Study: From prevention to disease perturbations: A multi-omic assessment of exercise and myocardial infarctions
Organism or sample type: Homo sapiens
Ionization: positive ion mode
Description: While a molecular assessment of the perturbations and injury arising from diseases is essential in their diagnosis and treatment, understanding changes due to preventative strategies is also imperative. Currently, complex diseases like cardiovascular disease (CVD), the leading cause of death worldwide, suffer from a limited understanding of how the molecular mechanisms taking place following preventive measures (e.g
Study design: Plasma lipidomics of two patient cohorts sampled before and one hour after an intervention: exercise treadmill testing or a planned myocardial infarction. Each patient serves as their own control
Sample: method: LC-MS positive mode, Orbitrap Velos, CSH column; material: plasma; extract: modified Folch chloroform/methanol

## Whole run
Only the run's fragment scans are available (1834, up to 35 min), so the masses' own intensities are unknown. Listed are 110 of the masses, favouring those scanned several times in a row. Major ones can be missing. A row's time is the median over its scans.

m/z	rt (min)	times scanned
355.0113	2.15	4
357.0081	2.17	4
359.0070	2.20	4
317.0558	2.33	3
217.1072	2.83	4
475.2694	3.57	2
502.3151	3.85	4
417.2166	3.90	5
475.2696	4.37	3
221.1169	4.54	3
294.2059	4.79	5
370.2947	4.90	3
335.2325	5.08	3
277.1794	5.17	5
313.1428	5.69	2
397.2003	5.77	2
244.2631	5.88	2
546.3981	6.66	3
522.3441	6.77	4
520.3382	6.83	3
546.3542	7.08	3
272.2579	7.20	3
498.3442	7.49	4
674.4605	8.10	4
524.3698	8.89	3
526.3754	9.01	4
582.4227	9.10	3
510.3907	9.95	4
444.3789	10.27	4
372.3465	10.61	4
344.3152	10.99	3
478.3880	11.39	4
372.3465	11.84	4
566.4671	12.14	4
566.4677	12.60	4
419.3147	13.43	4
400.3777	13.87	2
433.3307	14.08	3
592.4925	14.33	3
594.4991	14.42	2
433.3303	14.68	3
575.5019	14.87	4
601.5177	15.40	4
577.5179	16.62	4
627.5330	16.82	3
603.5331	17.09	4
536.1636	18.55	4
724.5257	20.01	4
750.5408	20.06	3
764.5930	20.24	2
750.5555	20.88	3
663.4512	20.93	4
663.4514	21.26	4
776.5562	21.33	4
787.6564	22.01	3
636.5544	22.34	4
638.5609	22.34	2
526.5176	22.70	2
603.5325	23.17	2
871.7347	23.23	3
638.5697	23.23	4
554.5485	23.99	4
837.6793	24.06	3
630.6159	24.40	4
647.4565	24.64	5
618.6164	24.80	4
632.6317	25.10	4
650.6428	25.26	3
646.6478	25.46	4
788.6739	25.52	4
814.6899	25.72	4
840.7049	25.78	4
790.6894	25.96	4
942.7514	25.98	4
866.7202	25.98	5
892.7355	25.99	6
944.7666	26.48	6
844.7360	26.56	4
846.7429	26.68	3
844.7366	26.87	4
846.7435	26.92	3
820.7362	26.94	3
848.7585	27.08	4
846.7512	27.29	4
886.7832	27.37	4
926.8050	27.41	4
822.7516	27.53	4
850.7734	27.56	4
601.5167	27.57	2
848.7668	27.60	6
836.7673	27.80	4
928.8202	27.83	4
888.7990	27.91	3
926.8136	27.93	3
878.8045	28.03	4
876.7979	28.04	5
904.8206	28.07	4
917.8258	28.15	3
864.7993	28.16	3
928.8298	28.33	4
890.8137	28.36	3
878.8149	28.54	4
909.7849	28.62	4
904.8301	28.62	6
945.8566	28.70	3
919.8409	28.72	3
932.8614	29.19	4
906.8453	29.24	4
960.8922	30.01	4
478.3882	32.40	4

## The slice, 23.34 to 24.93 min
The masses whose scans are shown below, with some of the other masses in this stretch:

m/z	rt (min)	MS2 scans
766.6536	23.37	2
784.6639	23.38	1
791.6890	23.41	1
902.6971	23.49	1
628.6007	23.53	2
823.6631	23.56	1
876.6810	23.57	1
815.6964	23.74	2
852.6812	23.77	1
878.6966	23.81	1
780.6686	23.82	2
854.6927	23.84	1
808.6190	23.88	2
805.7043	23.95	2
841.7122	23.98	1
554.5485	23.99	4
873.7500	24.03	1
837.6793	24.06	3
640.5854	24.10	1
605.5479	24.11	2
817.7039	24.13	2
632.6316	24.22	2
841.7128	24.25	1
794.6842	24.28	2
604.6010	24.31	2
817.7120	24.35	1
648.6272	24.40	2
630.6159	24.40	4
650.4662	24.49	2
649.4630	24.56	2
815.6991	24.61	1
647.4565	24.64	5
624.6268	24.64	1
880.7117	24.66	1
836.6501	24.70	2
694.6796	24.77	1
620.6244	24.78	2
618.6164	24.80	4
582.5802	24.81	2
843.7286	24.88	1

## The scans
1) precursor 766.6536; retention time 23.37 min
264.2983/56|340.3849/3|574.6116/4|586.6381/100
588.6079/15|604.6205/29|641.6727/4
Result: Best ion formula, uncertain: C46H88NO7+.

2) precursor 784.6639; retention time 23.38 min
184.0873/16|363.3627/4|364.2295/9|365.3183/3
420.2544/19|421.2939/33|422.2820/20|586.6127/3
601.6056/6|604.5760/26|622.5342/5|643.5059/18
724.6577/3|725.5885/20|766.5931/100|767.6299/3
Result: Best ion formula, uncertain: C46H90NO8+. This scan alone may not settle the call.

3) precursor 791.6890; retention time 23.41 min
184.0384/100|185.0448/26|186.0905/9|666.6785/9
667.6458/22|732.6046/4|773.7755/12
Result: Best ion formula, uncertain: C45H94N2O6P+. What was isolated is the M+2 isotope of that ion.

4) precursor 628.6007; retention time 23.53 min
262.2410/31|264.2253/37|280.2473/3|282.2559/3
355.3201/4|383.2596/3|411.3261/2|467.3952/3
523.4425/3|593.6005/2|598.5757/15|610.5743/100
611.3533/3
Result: Composition C42H78NO2+; not identified further. This scan alone may not settle the call.

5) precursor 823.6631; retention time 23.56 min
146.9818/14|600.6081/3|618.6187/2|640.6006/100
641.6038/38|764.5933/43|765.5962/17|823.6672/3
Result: Ion C46H93N2NaO6P+, likely [M+Na]+ of C46H93N2O6P; structure open. Class: Sphingolipids.
Assigned peaks: m/z 823.6672 C46H93N2NaO6P+ (precursor); m/z 764.5933 C43H84NNaO6P+ (C3H9N lost); m/z 146.9818 C2H5NaO4P+

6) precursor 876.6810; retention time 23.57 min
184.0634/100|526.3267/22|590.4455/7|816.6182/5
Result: Best ion formula, uncertain: C52H95NO7P+. This scan alone may not settle the call.

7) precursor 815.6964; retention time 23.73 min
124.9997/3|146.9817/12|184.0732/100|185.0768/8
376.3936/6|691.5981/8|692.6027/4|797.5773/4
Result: Lipid SM 42:1;O2 (C47H95N2O6P, [M+H]+); chains and positions are not fixed.
Assigned peaks: m/z 691.5981 C40H84O6P+; m/z 376.3936 C26H50N+; m/z 184.0732 C5H15NO4P+

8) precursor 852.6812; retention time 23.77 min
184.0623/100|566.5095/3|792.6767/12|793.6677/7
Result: Best ion formula, uncertain: C50H95NO7P+. This scan alone may not settle the call. Much of the strong signal is not assigned to this ion.

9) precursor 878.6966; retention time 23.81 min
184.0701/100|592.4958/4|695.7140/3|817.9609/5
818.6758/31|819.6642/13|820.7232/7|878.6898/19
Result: Best ion formula, uncertain: C52H97NO7P+.

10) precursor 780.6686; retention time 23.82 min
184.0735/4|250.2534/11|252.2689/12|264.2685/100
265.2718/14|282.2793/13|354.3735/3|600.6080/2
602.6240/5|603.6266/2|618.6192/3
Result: Ion C47H90NO7+, likely [M+H-H2O]+ of C47H91NO8; structure open. Class: Sphingolipids.
Assigned peaks: m/z 602.6240 C41H80NO+; m/z 282.2793 C18H36NO+; m/z 264.2685 C18H34N+; m/z 252.2689 C17H34N+; m/z 250.2534 C17H32N+

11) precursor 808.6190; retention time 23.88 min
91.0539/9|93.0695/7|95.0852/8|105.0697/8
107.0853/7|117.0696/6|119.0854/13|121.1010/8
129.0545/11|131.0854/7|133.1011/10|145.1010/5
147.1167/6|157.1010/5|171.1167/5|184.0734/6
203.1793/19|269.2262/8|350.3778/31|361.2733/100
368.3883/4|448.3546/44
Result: Composition C47H87NO7P+; not identified further. Class: Glycerophospholipids.
Assigned peaks: m/z 448.3546 C24H51NO4P+; m/z 368.3883 C24H50NO+; m/z 361.2733 C23H37O3+; m/z 350.3778 C24H48N+; m/z 269.2262 C20H29+; m/z 203.1793 C15H23+; m/z 184.0734 C5H15NO4P+; m/z 171.1167 C13H15+; m/z 157.1010 C12H13+; m/z 147.1167 C11H15+; m/z 145.1010 C11H13+; m/z 133.1011 C10H13+; m/z 131.0854 C10H11+; m/z 129.0545 C6H9O3+; m/z 121.1010 C9H13+; m/z 119.0854 C9H11+; m/z 117.0696 C9H9+; m/z 107.0853 C8H11+; m/z 105.0697 C8H9+; m/z 95.0852 C7H11+; m/z 93.0695 C7H9+; m/z 91.0539 C7H7+

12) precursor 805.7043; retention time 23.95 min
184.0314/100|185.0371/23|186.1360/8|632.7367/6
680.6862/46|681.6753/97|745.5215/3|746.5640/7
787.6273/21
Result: Best ion formula, uncertain: C46H96N2O6P+. What was isolated is the M+2 isotope of that ion.

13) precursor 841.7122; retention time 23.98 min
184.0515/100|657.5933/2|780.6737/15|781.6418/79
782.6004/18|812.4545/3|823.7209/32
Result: Composition C49H98N2O6P+; not identified further. This scan alone may not settle the call.

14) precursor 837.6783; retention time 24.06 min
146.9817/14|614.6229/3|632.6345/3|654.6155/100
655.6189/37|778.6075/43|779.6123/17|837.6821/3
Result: Ion C47H95N2NaO6P+, likely [M+Na]+ of C47H95N2O6P; structure open. Class: Sphingolipids.
Assigned peaks: m/z 837.6821 C47H95N2NaO6P+ (precursor); m/z 778.6075 C44H86NNaO6P+ (C3H9N lost); m/z 146.9817 C2H5NaO4P+

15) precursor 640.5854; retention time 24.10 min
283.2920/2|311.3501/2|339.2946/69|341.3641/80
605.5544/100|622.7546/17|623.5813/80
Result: Composition C39H78NO5+; not identified further.

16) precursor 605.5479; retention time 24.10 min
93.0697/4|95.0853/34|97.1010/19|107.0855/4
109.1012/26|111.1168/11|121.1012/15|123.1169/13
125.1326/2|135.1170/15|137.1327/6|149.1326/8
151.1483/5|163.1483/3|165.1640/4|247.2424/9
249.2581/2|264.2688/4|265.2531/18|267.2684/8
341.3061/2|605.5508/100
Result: Composition C39H73O4+; not identified further. Class: Glycerolipids.
Assigned peaks: m/z 605.5508 C39H73O4+ (precursor); m/z 267.2684 C18H35O+; m/z 265.2531 C18H33O+; m/z 249.2581 C18H33+; m/z 247.2424 C18H31+; m/z 165.1640 C12H21+; m/z 163.1483 C12H19+; m/z 151.1483 C11H19+; m/z 149.1326 C11H17+; m/z 137.1327 C10H17+; m/z 135.1170 C10H15+; m/z 125.1326 C9H17+; m/z 123.1169 C9H15+; m/z 121.1012 C9H13+; m/z 111.1168 C8H15+; m/z 109.1012 C8H13+; m/z 107.0855 C8H11+; m/z 97.1010 C7H13+; m/z 95.0853 C7H11+; m/z 93.0697 C7H9+

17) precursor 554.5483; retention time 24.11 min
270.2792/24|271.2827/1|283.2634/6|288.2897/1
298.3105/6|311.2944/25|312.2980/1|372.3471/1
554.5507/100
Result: Best ion formula, uncertain: C35H72NO3+. This scan alone may not settle the call.
Assigned peaks: m/z 554.5507 C35H72NO3+ (precursor); m/z 311.2944 C20H39O2+; m/z 298.3105 C19H40NO+; m/z 283.2634 C18H35O2+; m/z 270.2792 C17H36NO+

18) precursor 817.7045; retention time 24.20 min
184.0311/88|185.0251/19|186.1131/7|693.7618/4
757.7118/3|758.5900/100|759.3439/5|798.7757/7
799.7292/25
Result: Best ion formula, uncertain: C47H96N2O6P+. What was isolated is the M+2 isotope of that ion.

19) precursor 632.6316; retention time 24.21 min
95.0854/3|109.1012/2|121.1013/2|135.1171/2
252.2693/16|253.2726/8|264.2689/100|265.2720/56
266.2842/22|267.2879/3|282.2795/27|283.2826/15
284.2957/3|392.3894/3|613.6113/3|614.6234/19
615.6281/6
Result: Level 3: Cer 18:1;O2/24:0 | C42H83NO3 | [M+H-H2O]+.
Assigned peaks: m/z 614.6234 C42H80NO+ (H2O lost); m/z 282.2795 C18H36NO+; m/z 266.2842 C18H36N+; m/z 264.2689 C18H34N+; m/z 252.2693 C17H34N+

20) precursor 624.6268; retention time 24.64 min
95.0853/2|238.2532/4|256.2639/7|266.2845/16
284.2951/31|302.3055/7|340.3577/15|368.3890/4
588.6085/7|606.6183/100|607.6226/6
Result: [M+H]+ of Cer 40:0;O2, C40H81NO3; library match, given at the level the spectrum supports. Sum composition; the individual chains are not resolved. (ceramide).
Assigned peaks: m/z 606.6183 C40H80NO2+ (H2O lost); m/z 588.6085 C40H78NO+ (2 H2O lost); m/z 368.3890 C24H50NO+; m/z 340.3577 C22H46NO+; m/z 302.3055 C18H40NO2+; m/z 284.2951 C18H38NO+; m/z 266.2845 C18H36N+; m/z 256.2639 C16H34NO+; m/z 238.2532 C16H32N+; m/z 95.0853 C7H11+

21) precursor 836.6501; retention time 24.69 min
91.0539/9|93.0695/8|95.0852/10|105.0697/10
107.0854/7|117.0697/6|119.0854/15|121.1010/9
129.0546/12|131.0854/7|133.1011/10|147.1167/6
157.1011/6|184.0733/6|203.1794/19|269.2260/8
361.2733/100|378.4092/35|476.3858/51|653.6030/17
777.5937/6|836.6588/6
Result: Composition C49H91NO7P+; not identified further. Class: Glycerophospholipids.
Assigned peaks: m/z 836.6588 C49H91NO7P+ (precursor); m/z 653.6030 C48H77+; m/z 476.3858 C26H55NO4P+; m/z 378.4092 C26H52N+; m/z 361.2733 C23H37O3+; m/z 269.2260 C20H29+; m/z 203.1794 C15H23+; m/z 184.0733 C5H15NO4P+; m/z 157.1011 C12H13+; m/z 147.1167 C11H15+; m/z 133.1011 C10H13+; m/z 131.0854 C10H11+; m/z 129.0546 C6H9O3+; m/z 121.1010 C9H13+; m/z 119.0854 C9H11+; m/z 117.0697 C9H9+; m/z 107.0854 C8H11+; m/z 105.0697 C8H9+; m/z 95.0852 C7H11+; m/z 93.0695 C7H9+; m/z 91.0539 C7H7+

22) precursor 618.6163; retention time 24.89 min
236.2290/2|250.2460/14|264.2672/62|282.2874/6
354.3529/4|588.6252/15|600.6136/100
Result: The fragments point to ceramide: Cer 18:1;O2/23:0, C41H81NO3, [M+H-H2O]+.

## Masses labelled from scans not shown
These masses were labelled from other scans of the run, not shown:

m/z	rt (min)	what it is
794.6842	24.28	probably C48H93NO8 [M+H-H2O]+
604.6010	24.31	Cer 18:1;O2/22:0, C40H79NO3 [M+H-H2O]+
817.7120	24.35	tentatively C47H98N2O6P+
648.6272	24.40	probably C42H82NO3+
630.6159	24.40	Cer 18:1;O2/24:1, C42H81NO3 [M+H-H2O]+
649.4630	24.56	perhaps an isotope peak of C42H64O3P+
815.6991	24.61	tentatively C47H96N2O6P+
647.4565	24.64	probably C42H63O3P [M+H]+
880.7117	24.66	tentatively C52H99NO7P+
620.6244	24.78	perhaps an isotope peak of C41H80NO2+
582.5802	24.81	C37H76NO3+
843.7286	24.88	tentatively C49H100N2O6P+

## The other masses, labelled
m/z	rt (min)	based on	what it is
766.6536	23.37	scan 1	tentatively C46H88NO7+
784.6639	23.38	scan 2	tentatively C46H90NO8+
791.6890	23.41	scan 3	perhaps an isotope peak of C45H94N2O6P+
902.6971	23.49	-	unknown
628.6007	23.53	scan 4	probably C42H78NO2+
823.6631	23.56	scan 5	probably C46H93N2O6P [M+Na]+
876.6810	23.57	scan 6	tentatively C52H95NO7P+
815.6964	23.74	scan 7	SM 42:1;O2, C47H95N2O6P [M+H]+
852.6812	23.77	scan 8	tentatively C50H95NO7P+ (the spectrum may be mixed)
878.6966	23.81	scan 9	tentatively C52H97NO7P+
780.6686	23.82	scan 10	probably C47H91NO8 [M+H-H2O]+
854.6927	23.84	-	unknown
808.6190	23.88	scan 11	C47H87NO7P+
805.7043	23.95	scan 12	perhaps an isotope peak of C46H96N2O6P+
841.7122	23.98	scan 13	probably C49H98N2O6P+
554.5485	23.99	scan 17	tentatively C35H72NO3+
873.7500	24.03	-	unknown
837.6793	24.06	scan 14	probably C47H95N2O6P [M+Na]+
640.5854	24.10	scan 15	probably C39H78NO5+
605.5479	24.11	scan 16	C39H73O4+
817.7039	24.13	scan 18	perhaps an isotope peak of C47H96N2O6P+
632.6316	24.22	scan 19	Cer 18:1;O2/24:0, C42H83NO3 [M+H-H2O]+
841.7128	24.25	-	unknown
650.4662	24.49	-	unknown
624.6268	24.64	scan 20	putatively Cer 40:0;O2, C40H81NO3 [M+H]+
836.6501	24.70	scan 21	C49H91NO7P+
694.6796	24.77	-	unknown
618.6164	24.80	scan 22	Cer 18:1;O2/23:0, C41H81NO3 [M+H-H2O]+